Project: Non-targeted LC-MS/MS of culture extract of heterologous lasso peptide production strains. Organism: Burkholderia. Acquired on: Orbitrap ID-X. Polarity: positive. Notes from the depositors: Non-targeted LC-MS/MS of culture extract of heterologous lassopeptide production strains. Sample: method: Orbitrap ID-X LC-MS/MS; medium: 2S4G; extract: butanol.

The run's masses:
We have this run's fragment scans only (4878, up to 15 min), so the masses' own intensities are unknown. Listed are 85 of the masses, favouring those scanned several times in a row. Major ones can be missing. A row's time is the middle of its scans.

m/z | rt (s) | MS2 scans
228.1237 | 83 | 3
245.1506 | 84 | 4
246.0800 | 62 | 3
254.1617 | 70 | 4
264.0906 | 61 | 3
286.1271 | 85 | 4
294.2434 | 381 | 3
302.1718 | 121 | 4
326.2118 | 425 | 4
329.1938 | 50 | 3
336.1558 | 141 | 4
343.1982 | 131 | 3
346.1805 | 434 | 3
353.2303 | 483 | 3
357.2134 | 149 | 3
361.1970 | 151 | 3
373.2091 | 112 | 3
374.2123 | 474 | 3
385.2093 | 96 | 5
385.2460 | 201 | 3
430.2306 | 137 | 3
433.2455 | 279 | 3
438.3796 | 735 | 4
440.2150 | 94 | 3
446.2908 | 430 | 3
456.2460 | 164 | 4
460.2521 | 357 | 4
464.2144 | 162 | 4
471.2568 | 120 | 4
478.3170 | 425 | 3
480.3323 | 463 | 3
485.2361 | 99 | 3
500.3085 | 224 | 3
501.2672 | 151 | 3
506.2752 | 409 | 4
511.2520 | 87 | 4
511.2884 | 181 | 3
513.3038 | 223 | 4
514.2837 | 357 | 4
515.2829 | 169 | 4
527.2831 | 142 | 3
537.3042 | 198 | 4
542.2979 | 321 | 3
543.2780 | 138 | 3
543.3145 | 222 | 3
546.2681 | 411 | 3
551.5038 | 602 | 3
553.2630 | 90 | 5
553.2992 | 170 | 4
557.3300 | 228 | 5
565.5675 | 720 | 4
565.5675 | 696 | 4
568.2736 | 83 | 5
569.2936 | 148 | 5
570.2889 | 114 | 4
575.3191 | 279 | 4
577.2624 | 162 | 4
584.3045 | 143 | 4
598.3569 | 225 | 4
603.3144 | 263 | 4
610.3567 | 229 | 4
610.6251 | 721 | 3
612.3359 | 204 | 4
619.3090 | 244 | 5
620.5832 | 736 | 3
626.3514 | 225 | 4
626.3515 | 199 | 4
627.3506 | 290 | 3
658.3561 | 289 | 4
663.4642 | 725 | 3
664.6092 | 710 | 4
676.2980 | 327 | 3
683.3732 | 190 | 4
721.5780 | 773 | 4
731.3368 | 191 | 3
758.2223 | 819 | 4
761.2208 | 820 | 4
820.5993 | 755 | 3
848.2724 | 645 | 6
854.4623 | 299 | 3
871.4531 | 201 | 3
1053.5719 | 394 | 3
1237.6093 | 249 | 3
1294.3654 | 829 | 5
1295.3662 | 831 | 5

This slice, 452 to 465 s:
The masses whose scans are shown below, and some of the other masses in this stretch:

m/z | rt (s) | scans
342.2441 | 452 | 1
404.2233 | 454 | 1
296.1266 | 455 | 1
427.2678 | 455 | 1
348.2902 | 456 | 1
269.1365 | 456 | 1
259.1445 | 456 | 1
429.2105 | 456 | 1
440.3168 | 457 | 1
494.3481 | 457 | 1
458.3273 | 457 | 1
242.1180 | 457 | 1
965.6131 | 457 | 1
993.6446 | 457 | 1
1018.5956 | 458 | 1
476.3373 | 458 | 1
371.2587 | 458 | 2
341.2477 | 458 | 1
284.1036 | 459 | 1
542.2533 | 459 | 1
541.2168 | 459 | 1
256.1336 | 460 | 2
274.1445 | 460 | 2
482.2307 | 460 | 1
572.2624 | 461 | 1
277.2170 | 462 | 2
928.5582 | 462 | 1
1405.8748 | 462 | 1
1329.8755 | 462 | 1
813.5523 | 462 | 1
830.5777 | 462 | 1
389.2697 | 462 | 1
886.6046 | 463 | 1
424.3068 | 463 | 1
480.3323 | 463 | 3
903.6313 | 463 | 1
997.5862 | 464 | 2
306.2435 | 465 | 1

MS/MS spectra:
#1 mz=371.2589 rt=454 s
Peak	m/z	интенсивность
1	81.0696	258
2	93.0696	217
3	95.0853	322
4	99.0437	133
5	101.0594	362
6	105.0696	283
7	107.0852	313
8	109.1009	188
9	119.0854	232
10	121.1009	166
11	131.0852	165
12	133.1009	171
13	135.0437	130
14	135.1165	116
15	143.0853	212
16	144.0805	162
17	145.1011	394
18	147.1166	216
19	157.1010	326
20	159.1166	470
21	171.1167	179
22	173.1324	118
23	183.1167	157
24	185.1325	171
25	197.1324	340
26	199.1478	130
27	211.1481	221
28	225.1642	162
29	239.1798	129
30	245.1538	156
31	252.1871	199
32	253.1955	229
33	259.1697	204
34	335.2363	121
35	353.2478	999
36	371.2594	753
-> Composition C24H35O3+; not identified further. Class: Steroids and steroid derivatives.
Assigned peaks:
  m/z 371.2594 precursor
  m/z 353.2478 C24H33O2+
  m/z 335.2363 C24H31O+
  m/z 259.1697 C17H23O2+
  m/z 253.1955 C19H25+
  m/z 252.1871 C19H24+•
  m/z 245.1538 C16H21O2+
  m/z 239.1798 C18H23+
  m/z 225.1642 C17H21+
  m/z 211.1481 C16H19+
  m/z 199.1478 C15H19+
  m/z 197.1324 C15H17+
  m/z 185.1325 C14H17+
  m/z 183.1167 C14H15+
  m/z 173.1324 C13H17+
  m/z 171.1167 C13H15+
  m/z 159.1166 C12H15+
  m/z 157.1010 C12H13+
  m/z 147.1166 C11H15+
  m/z 145.1011 C11H13+
  m/z 143.0853 C11H11+
  m/z 135.1165 C10H15+
  m/z 135.0437 C8H7O2+
  m/z 133.1009 C10H13+
  m/z 131.0852 C10H11+
  m/z 121.1009 C9H13+
  m/z 119.0854 C9H11+
  m/z 109.1009 C8H13+
  m/z 107.0852 C8H11+
  m/z 105.0696 C8H9+
  m/z 101.0594 C5H9O2+
  m/z 99.0437 C5H7O2+
  m/z 95.0853 C7H11+
  m/z 93.0696 C7H9+
  m/z 81.0696 C6H9+

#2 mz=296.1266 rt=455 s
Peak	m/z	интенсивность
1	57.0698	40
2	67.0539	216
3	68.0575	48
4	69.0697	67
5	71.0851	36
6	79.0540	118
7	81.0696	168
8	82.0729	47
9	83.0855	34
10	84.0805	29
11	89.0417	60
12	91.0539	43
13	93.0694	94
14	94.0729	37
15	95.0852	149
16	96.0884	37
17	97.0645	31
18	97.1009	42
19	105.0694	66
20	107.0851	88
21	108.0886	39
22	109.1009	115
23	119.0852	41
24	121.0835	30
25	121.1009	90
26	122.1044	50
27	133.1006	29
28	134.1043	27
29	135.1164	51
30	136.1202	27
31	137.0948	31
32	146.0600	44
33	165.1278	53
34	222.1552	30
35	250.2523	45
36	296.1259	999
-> C16H19NNaO3+; most likely C16H19NO3 as [M+Na]+. No structure assigned. Another ion of the same compound would help confirm this.
Assigned peaks:
  m/z 296.1259 precursor
  m/z 165.1278 C11H17O+
  m/z 146.0600 C9H8NO+
  m/z 135.1164 C10H15+
  m/z 133.1006 C10H13+
  m/z 121.1009 C9H13+
  m/z 119.0852 C9H11+
  m/z 109.1009 C8H13+
  m/z 107.0851 C8H11+
  m/z 105.0694 C8H9+
  m/z 97.1009 C7H13+
  m/z 97.0645 C6H9O+
  m/z 95.0852 C7H11+
  m/z 93.0694 C7H9+
  m/z 91.0539 C7H7+
  m/z 84.0805 C5H10N+
  m/z 83.0855 C6H11+
  m/z 81.0696 C6H9+
  m/z 79.0540 C6H7+
  m/z 71.0851 C5H11+
  m/z 69.0697 C5H9+
  m/z 67.0539 C5H7+
  m/z 57.0698 C4H9+

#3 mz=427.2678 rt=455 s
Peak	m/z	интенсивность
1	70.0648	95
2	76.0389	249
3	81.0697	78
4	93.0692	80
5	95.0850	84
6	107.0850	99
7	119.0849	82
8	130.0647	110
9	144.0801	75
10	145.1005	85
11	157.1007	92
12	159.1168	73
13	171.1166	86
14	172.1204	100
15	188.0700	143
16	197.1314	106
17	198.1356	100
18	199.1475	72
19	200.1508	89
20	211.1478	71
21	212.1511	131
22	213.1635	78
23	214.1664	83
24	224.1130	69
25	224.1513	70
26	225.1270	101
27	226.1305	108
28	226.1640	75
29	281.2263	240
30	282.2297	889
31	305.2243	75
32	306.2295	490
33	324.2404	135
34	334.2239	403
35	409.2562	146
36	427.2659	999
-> Mass differences fit H2O to 409.2562. Small ions: 171.1166 C13H15+, 159.1168 C12H15+, 157.1007 C12H13+, 130.0647 C9H8N+, 119.0849 C9H11+, 107.0850 C8H11+, 95.0850 C7H11+, 81.0697 C6H9+, 76.0389 C2H6NO2+, 70.0648 C4H8N+.

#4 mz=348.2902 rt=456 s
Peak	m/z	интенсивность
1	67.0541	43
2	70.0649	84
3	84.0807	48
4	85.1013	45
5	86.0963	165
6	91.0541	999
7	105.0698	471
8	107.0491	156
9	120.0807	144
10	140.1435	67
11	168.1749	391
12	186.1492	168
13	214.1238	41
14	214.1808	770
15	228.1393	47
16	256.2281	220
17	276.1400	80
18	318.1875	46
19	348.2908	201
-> C22H38NO2+; most likely C22H38NO2 as [M]+. No structure assigned.
Assigned peaks:
  m/z 348.2908 precursor
  m/z 256.2281 C15H30NO2+
  m/z 214.1808 C12H24NO2+
  m/z 186.1492 C10H20NO2+
  m/z 168.1749 C11H22N+
  m/z 140.1435 C9H18N+
  m/z 120.0807 C8H10N+
  m/z 107.0491 C7H7O+
  m/z 105.0698 C8H9+
  m/z 91.0541 C7H7+
  m/z 86.0963 C5H12N+
  m/z 85.1013 C6H13+
  m/z 84.0807 C5H10N+
  m/z 70.0649 C4H8N+
  m/z 67.0541 C5H7+

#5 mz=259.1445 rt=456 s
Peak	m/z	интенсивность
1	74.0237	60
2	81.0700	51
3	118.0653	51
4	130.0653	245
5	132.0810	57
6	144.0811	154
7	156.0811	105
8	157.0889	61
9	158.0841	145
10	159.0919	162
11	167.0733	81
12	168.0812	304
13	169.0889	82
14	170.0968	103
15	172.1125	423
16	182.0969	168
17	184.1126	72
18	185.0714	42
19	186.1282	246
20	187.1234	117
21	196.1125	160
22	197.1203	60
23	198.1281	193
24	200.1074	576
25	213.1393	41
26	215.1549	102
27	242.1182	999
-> Composition C15H19N2O2+; not identified further.
Assigned peaks:
  m/z 242.1182 C15H16NO2+
  m/z 215.1549 C14H19N2+
  m/z 213.1393 C14H17N2+
  m/z 200.1074 C13H14NO+
  m/z 198.1281 C14H16N+
  m/z 196.1125 C14H14N+
  m/z 187.1234 C12H15N2+
  m/z 186.1282 C13H16N+
  m/z 185.0714 C11H9N2O+
  m/z 184.1126 C13H14N+
  m/z 182.0969 C13H12N+
  m/z 172.1125 C12H14N+
  m/z 170.0968 C12H12N+
  m/z 168.0812 C12H10N+
  m/z 159.0919 C10H11N2+
  m/z 158.0841 C10H10N2+•
  m/z 156.0811 C11H10N+
  m/z 144.0811 C10H10N+
  m/z 132.0810 C9H10N+
  m/z 130.0653 C9H8N+
  m/z 118.0653 C8H8N+
  m/z 81.0700 C6H9+
  m/z 74.0237 C2H4NO2+

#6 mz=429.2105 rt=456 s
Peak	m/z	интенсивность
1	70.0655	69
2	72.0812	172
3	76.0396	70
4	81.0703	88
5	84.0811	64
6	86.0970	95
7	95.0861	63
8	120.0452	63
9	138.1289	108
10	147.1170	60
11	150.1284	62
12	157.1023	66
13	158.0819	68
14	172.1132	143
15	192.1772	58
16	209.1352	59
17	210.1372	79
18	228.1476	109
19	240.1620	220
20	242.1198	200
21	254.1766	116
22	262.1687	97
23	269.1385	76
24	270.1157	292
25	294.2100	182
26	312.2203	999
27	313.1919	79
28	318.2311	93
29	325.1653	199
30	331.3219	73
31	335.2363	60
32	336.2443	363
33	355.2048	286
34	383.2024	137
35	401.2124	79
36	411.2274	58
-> Small ions: 158.0819 C7H12NO3+, 150.1284 C10H16N+, 147.1170 C11H15+, 95.0861 C7H11+, 86.0970 C5H12N+, 84.0811 C5H10N+, 81.0703 C6H9+, 76.0396 C2H6NO2+, 72.0812 C4H10N+, 70.0655 C4H8N+.

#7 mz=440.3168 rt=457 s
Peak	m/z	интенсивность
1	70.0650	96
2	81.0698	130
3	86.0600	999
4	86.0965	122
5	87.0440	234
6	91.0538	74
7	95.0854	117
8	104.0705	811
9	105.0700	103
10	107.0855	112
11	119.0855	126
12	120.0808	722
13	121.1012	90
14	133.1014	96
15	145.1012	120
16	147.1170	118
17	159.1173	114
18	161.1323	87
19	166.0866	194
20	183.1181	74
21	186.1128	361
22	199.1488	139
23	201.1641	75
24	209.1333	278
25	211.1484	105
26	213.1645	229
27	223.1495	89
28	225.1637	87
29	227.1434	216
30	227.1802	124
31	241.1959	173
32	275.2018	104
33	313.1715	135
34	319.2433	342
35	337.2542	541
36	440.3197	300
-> Composition C28H42NO3+; not identified further. Class: Steroids and steroid derivatives.
Assigned peaks:
  m/z 440.3197 precursor
  m/z 337.2542 C24H33O+
  m/z 319.2433 C24H31+
  m/z 275.2018 C18H27O2+
  m/z 241.1959 C18H25+
  m/z 227.1802 C17H23+
  m/z 227.1434 C16H19O+
  m/z 225.1637 C17H21+
  m/z 213.1645 C16H21+
  m/z 211.1484 C16H19+
  m/z 209.1333 C16H17+
  m/z 201.1641 C15H21+
  m/z 199.1488 C15H19+
  m/z 186.1128 C9H16NO3+
  m/z 166.0866 C9H12NO2+
  m/z 161.1323 C12H17+
  m/z 159.1173 C12H15+
  m/z 147.1170 C11H15+
  m/z 145.1012 C11H13+
  m/z 133.1014 C10H13+
  m/z 121.1012 C9H13+
  m/z 120.0808 C8H10N+
  m/z 119.0855 C9H11+
  m/z 107.0855 C8H11+
  m/z 105.0700 C8H9+
  m/z 104.0705 C4H10NO2+
  m/z 95.0854 C7H11+
  m/z 91.0538 C7H7+
  m/z 87.0440 C4H7O2+
  m/z 86.0965 C5H12N+
  m/z 86.0600 C4H8NO+
  m/z 81.0698 C6H9+
  m/z 70.0650 C4H8N+

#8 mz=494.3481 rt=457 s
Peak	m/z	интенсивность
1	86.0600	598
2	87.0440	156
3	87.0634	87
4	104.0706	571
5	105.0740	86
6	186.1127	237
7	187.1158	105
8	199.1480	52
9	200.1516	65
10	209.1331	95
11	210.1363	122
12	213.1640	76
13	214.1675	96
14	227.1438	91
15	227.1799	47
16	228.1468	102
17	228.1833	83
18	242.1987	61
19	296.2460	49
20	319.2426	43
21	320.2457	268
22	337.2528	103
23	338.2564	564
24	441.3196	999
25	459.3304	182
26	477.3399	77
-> Composition C28H48NO6+; not identified further. Class: Steroids and steroid derivatives.
Assigned peaks:
  m/z 441.3196 C25H45O6+
  m/z 227.1799 C17H23+
  m/z 227.1438 C16H19O+
  m/z 213.1640 C16H21+
  m/z 209.1331 C16H17+
  m/z 199.1480 C15H19+
  m/z 186.1127 C9H16NO3+
  m/z 104.0706 C4H10NO2+
  m/z 87.0440 C4H7O2+
  m/z 86.0600 C4H8NO+
Possible structures for C28H47NO6 [M+H]+ (probability):
  CCOC(=O)CNC(=O)CCC(C)C1CCC2C3C(O)CC4CC(O)CCC4(C)C3CC(O)C12C, p=0.14
  CC(CCC(=O)NCCCC(=O)O)C1CCC2C3C(O)C(O)C4CC(O)CCC4(C)C3CCC12C (in silico), p=0.03
  something else, p=0.83

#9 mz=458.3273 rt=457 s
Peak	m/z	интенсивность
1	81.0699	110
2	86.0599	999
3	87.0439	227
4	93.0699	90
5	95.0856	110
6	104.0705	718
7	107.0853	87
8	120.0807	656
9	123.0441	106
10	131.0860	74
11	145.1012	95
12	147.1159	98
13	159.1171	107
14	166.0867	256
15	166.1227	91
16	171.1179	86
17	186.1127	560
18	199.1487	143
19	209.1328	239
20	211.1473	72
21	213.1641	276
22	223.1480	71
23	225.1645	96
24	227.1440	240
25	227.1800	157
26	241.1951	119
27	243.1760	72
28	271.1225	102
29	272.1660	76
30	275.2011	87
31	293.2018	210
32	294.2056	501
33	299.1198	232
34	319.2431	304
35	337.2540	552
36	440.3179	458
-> Composition C28H44NO4+; not identified further. Class: Steroids and steroid derivatives.
Assigned peaks:
  m/z 440.3179 C28H42NO3+
  m/z 337.2540 C24H33O+
  m/z 294.2056 C17H28NO3+
  m/z 275.2011 C18H27O2+
  m/z 241.1951 C18H25+
  m/z 227.1800 C17H23+
  m/z 227.1440 C16H19O+
  m/z 225.1645 C17H21+
  m/z 223.1480 C17H19+
  m/z 213.1641 C16H21+
  m/z 211.1473 C16H19+
  m/z 209.1328 C16H17+
  m/z 199.1487 C15H19+
  m/z 186.1127 C9H16NO3+
  m/z 171.1179 C13H15+
  m/z 166.1227 C10H16NO+
  m/z 166.0867 C9H12NO2+
  m/z 159.1171 C12H15+
  m/z 145.1012 C11H13+
  m/z 131.0860 C10H11+
  m/z 123.0441 C7H7O2+
  m/z 120.0807 C8H10N+
  m/z 107.0853 C8H11+
  m/z 104.0705 C4H10NO2+
  m/z 95.0856 C7H11+
  m/z 93.0699 C7H9+
  m/z 87.0439 C4H7O2+
  m/z 86.0599 C4H8NO+
  m/z 81.0699 C6H9+

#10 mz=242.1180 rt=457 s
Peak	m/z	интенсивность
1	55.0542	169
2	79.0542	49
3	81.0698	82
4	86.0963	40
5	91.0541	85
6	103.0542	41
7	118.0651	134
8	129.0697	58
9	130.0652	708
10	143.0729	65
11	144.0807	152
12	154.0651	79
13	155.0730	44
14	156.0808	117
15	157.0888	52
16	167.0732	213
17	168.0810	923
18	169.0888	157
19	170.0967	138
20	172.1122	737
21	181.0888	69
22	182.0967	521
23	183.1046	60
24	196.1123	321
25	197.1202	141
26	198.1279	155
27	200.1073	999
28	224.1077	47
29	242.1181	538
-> Composition C15H16NO2+; not identified further.
Assigned peaks:
  m/z 242.1181 precursor
  m/z 224.1077 C15H14NO+
  m/z 200.1073 C13H14NO+
  m/z 198.1279 C14H16N+
  m/z 197.1202 C14H15N+•
  m/z 196.1123 C14H14N+
  m/z 182.0967 C13H12N+
  m/z 172.1122 C12H14N+
  m/z 170.0967 C12H12N+
  m/z 169.0888 C12H11N+•
  m/z 168.0810 C12H10N+
  m/z 167.0732 C12H9N+•
  m/z 156.0808 C11H10N+
  m/z 154.0651 C11H8N+
  m/z 144.0807 C10H10N+
  m/z 130.0652 C9H8N+
  m/z 129.0697 C10H9+
  m/z 118.0651 C8H8N+
  m/z 103.0542 C8H7+
  m/z 91.0541 C7H7+
  m/z 81.0698 C6H9+
  m/z 79.0542 C6H7+
  m/z 55.0542 C4H7+

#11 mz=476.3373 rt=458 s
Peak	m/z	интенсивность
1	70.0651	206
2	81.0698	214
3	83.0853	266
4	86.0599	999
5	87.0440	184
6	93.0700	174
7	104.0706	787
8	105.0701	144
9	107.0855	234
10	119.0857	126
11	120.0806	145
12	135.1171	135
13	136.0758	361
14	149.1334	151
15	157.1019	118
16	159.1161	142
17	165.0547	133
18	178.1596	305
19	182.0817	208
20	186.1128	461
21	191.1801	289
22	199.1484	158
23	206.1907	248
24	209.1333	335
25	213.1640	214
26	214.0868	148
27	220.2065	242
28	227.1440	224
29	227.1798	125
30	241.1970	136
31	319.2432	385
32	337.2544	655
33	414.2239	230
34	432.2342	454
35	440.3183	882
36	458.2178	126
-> Composition C28H46NO5+; not identified further. Class: Steroids and steroid derivatives.
Assigned peaks:
  m/z 227.1798 C17H23+
  m/z 227.1440 C16H19O+
  m/z 220.2065 C15H26N+
  m/z 214.0868 C13H12NO2+
  m/z 213.1640 C16H21+
  m/z 209.1333 C16H17+
  m/z 206.1907 C14H24N+
  m/z 199.1484 C15H19+
  m/z 191.1801 C14H23+
  m/z 186.1128 C9H16NO3+
  m/z 182.0817 C9H12NO3+
  m/z 178.1596 C12H20N+
  m/z 165.0547 C9H9O3+
  m/z 159.1161 C12H15+
  m/z 157.1019 C12H13+
  m/z 149.1334 C11H17+
  m/z 136.0758 C8H10NO+
  m/z 135.1171 C10H15+
  m/z 120.0806 C8H10N+
  m/z 119.0857 C9H11+
  m/z 107.0855 C8H11+
  m/z 105.0701 C8H9+
  m/z 104.0706 C4H10NO2+
  m/z 93.0700 C7H9+
  m/z 87.0440 C4H7O2+
  m/z 86.0599 C4H8NO+
  m/z 83.0853 C6H11+
  m/z 81.0698 C6H9+
  m/z 70.0651 C4H8N+

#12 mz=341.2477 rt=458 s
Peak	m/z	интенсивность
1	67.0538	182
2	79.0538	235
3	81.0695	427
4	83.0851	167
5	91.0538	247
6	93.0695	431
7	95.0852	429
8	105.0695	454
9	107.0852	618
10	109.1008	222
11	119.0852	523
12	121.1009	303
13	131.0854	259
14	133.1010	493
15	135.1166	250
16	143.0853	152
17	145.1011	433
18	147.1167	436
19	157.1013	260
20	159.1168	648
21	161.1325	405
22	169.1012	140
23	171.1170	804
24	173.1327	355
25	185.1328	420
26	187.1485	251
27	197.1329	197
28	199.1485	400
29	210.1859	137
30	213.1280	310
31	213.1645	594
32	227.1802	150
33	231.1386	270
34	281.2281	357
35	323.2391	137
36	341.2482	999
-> Composition C23H33O2+; not identified further.
Assigned peaks:
  m/z 341.2482 precursor
  m/z 231.1386 C15H19O2+
  m/z 227.1802 C17H23+
  m/z 213.1645 C16H21+
  m/z 213.1280 C15H17O+
  m/z 199.1485 C15H19+
  m/z 197.1329 C15H17+
  m/z 187.1485 C14H19+
  m/z 185.1328 C14H17+
  m/z 173.1327 C13H17+
  m/z 171.1170 C13H15+
  m/z 169.1012 C13H13+
  m/z 161.1325 C12H17+
  m/z 159.1168 C12H15+
  m/z 157.1013 C12H13+
  m/z 147.1167 C11H15+
  m/z 145.1011 C11H13+
  m/z 143.0853 C11H11+
  m/z 135.1166 C10H15+
  m/z 133.1010 C10H13+
  m/z 131.0854 C10H11+
  m/z 121.1009 C9H13+
  m/z 119.0852 C9H11+
  m/z 109.1008 C8H13+
  m/z 107.0852 C8H11+
  m/z 105.0695 C8H9+
  m/z 95.0852 C7H11+
  m/z 93.0695 C7H9+
  m/z 91.0538 C7H7+
  m/z 83.0851 C6H11+
  m/z 81.0695 C6H9+
  m/z 79.0538 C6H7+
  m/z 67.0538 C5H7+

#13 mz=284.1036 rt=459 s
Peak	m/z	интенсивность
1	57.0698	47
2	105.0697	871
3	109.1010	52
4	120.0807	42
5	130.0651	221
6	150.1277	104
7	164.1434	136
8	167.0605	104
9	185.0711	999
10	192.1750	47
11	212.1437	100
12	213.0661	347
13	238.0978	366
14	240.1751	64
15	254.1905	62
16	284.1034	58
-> Tentative composition C15H14N3O3+.
Assigned peaks:
  m/z 284.1034 precursor
  m/z 238.0978 C14H12N3O+
  m/z 213.0661 C12H9N2O2+
  m/z 185.0711 C11H9N2O+
  m/z 167.0605 C11H7N2+
  m/z 130.0651 C9H8N+
  m/z 120.0807 C8H10N+
  m/z 105.0697 C8H9+

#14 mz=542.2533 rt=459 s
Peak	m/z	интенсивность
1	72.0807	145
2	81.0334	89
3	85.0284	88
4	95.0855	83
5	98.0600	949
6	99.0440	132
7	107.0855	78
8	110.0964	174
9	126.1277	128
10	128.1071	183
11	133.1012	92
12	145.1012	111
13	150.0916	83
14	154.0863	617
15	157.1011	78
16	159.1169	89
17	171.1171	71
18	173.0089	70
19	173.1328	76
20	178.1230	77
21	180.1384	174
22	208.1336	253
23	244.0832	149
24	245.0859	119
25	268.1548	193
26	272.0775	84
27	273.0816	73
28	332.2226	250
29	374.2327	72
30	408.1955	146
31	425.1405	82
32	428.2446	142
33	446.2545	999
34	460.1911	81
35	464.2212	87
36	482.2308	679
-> C27H41ClNO8+; most likely C27H40ClNO8 as [M+H]+. No structure assigned.
Assigned peaks:
  m/z 482.2308 C25H37ClNO6+
  m/z 464.2212 C25H35ClNO5+
  m/z 446.2545 C25H36NO6+
  m/z 428.2446 C25H34NO5+
  m/z 408.1955 C22H31ClNO4+
  m/z 374.2327 C22H32NO4+
  m/z 332.2226 C20H30NO3+
  m/z 272.0775 C11H14NO7+
  m/z 268.1548 C14H22NO4+
  m/z 208.1336 C12H18NO2+
  m/z 180.1384 C11H18NO+
  m/z 178.1230 C11H16NO+
  m/z 173.1328 C13H17+
  m/z 173.0089 C6H5O6+
  m/z 171.1171 C13H15+
  m/z 159.1169 C12H15+
  m/z 157.1011 C12H13+
  m/z 154.0863 C8H12NO2+
  m/z 150.0916 C9H12NO+
  m/z 145.1012 C11H13+
  m/z 133.1012 C10H13+
  m/z 128.1071 C7H14NO+
  m/z 126.1277 C8H16N+
  m/z 110.0964 C7H12N+
  m/z 107.0855 C8H11+
  m/z 99.0440 C5H7O2+
  m/z 98.0600 C5H8NO+
  m/z 95.0855 C7H11+
  m/z 85.0284 C4H5O2+
  m/z 81.0334 C5H5O+
  m/z 72.0807 C4H10N+

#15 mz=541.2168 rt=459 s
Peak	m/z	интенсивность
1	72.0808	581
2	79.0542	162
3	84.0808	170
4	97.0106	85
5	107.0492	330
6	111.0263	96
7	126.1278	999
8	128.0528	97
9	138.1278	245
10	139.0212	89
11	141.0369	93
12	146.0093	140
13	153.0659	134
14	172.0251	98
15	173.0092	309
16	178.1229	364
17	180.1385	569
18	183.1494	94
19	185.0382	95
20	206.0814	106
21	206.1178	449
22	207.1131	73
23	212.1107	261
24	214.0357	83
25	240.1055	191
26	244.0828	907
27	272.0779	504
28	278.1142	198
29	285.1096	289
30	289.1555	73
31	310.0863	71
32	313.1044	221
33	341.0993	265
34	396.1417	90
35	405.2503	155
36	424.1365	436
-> Romidepsin, CC=C1NC(=O)C2CSSCCC=CC(CC(=O)NC(C(C)C)C(=O)N2)OC(=O)C(C(C)C)NC1=O or a close isomer (C24H36N4O6S2, [M+H]+).
Assigned peaks:
  m/z 424.1365 C19H26N3O4S2+
  m/z 405.2503 C21H33N4O4+
  m/z 396.1417 C18H26N3O3S2+
  m/z 341.0993 C15H21N2O3S2+
  m/z 310.0863 C13H16N3O4S+
  m/z 289.1555 C16H21N2O3+
  m/z 285.1096 C13H21N2OS2+
  m/z 278.1142 C13H16N3O4+
  m/z 272.0779 C12H18NO2S2+
  m/z 244.0828 C11H18NOS2+
  m/z 240.1055 C12H18NO2S+
  m/z 212.1107 C11H18NOS+
  m/z 207.1131 C11H15N2O2+
  m/z 206.1178 C12H16NO2+
  m/z 206.0814 C11H12NO3+
  m/z 183.1494 C10H19N2O+
  m/z 180.1385 C11H18NO+
  m/z 178.1229 C11H16NO+
  m/z 153.0659 C7H9N2O2+
  m/z 141.0369 C7H9OS+
  m/z 139.0212 C7H7OS+
  m/z 138.1278 C9H16N+
  m/z 128.0528 C6H10NS+
  m/z 126.1278 C8H16N+
  m/z 111.0263 C6H7S+
  m/z 107.0492 C7H7O+
  m/z 97.0106 C5H5S+
  m/z 84.0808 C5H10N+
  m/z 79.0542 C6H7+
  m/z 72.0808 C4H10N+

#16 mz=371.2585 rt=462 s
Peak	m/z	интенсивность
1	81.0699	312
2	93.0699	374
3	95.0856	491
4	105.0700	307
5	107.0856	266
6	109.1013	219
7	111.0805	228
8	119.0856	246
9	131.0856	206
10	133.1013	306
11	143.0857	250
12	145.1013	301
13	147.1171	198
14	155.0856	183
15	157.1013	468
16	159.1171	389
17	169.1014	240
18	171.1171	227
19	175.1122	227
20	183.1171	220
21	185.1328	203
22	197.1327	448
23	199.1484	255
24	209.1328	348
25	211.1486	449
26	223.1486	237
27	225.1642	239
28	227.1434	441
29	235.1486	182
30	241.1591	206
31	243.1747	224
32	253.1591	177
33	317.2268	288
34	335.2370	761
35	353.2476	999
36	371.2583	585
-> Composition C24H35O3+; not identified further. Class: Steroids and steroid derivatives.
Assigned peaks:
  m/z 371.2583 precursor
  m/z 353.2476 C24H33O2+
  m/z 335.2370 C24H31O+
  m/z 317.2268 C24H29+
  m/z 253.1591 C18H21O+
  m/z 243.1747 C17H23O+
  m/z 241.1591 C17H21O+
  m/z 227.1434 C16H19O+
  m/z 225.1642 C17H21+
  m/z 223.1486 C17H19+
  m/z 211.1486 C16H19+
  m/z 209.1328 C16H17+
  m/z 199.1484 C15H19+
  m/z 197.1327 C15H17+
  m/z 185.1328 C14H17+
  m/z 183.1171 C14H15+
  m/z 175.1122 C12H15O+
  m/z 171.1171 C13H15+
  m/z 169.1014 C13H13+
  m/z 159.1171 C12H15+
  m/z 157.1013 C12H13+
  m/z 155.0856 C12H11+
  m/z 147.1171 C11H15+
  m/z 145.1013 C11H13+
  m/z 143.0857 C11H11+
  m/z 133.1013 C10H13+
  m/z 131.0856 C10H11+
  m/z 119.0856 C9H11+
  m/z 111.0805 C7H11O+
  m/z 109.1013 C8H13+
  m/z 107.0856 C8H11+
  m/z 105.0700 C8H9+
  m/z 95.0856 C7H11+
  m/z 93.0699 C7H9+
  m/z 81.0699 C6H9+

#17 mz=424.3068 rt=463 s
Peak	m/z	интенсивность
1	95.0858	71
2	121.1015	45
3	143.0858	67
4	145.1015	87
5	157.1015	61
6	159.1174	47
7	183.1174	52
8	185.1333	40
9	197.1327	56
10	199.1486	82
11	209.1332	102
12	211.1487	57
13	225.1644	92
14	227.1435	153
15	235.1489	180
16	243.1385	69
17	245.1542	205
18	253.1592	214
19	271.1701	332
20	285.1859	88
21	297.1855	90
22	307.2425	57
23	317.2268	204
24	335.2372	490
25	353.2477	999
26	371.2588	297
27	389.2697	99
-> Likely 7-Ketodeoxycholic acid, CC(CCC(=O)O)C1CCC2C3C(=O)CC4CC(O)CCC4(C)C3CC(O)C12C or a close isomer (C24H38O5, [M+NH4]+). Class: Steroids and steroid derivatives.
Assigned peaks:
  m/z 389.2697 C24H37O4+
  m/z 371.2588 C24H35O3+
  m/z 353.2477 C24H33O2+
  m/z 335.2372 C24H31O+
  m/z 307.2425 C23H31+
  m/z 227.1435 C16H19O+
  m/z 225.1644 C17H21+
  m/z 211.1487 C16H19+
  m/z 209.1332 C16H17+
  m/z 199.1486 C15H19+
  m/z 197.1327 C15H17+
  m/z 185.1333 C14H17+
  m/z 183.1174 C14H15+
  m/z 159.1174 C12H15+
  m/z 157.1015 C12H13+
  m/z 145.1015 C11H13+
  m/z 143.0858 C11H11+
  m/z 121.1015 C9H13+
  m/z 95.0858 C7H11+
Possible structures for C24H38O5 [M+NH4]+ (probability):
  7-Ketodeoxycholic acid, CC(CCC(=O)O)C1CCC2C3C(=O)CC4CC(O)CCC4(C)C3CC(O)C12C, p=0.44
  something else, p=0.56

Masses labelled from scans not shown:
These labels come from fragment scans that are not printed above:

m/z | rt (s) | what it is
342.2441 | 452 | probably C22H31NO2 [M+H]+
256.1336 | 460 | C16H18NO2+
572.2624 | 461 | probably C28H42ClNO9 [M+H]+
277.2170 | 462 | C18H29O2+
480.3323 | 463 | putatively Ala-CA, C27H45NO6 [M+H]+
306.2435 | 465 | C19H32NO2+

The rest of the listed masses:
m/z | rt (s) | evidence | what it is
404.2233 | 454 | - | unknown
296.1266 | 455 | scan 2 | probably C16H19NO3 [M+Na]+
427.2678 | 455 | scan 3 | unknown
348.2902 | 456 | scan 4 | probably C22H38NO2 [M]+
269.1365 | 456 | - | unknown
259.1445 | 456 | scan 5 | C15H19N2O2+
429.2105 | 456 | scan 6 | unknown
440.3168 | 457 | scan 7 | C28H42NO3+
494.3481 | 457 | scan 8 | C28H48NO6+
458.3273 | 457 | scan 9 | C28H44NO4+
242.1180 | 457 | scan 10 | C15H16NO2+
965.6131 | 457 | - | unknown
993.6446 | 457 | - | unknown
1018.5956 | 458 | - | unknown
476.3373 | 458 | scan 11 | C28H46NO5+
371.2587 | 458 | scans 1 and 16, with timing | probably [M+H-2H2O]+ of the molecule that gives 424.3068 (likely 7-Ketodeoxycholic acid or an isomer)
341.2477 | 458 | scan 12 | C23H33O2+
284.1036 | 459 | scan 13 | tentatively C15H14N3O3+
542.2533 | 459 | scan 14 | probably C27H40ClNO8 [M+H]+
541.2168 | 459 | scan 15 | Romidepsin or an isomer, C24H36N4O6S2 [M+H]+
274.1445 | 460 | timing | probably [M+H]+ of the molecule that gives 296.1266 (C16H19NO3)
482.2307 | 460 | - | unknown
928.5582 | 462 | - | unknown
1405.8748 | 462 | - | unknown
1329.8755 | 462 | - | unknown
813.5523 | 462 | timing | probably [2M+H]+ of the molecule that gives 424.3068 (likely 7-Ketodeoxycholic acid or an isomer)
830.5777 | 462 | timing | probably [2M+NH4]+ of the molecule that gives 424.3068 (likely 7-Ketodeoxycholic acid or an isomer)
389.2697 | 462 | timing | probably [M+H-H2O]+ of the molecule that gives 424.3068 (likely 7-Ketodeoxycholic acid or an isomer)
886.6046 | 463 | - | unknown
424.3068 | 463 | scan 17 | likely 7-Ketodeoxycholic acid or an isomer, C24H38O5 [M+NH4]+
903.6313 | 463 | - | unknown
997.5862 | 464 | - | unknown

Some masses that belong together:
- At 455 s, 2 masses probably come from one molecule, C16H19NO3: 296.1266 [M+Na]+ and 274.1445 [M+H]+.
- At 463 s, 5 masses probably come from one molecule, likely 7-Ketodeoxycholic acid or an isomer (C24H38O5): 424.3068 [M+NH4]+, 389.2697 [M+H-H2O]+, 371.2587 [M+H-2H2O]+, 813.5523 [2M+H]+ and 830.5777 [2M+NH4]+.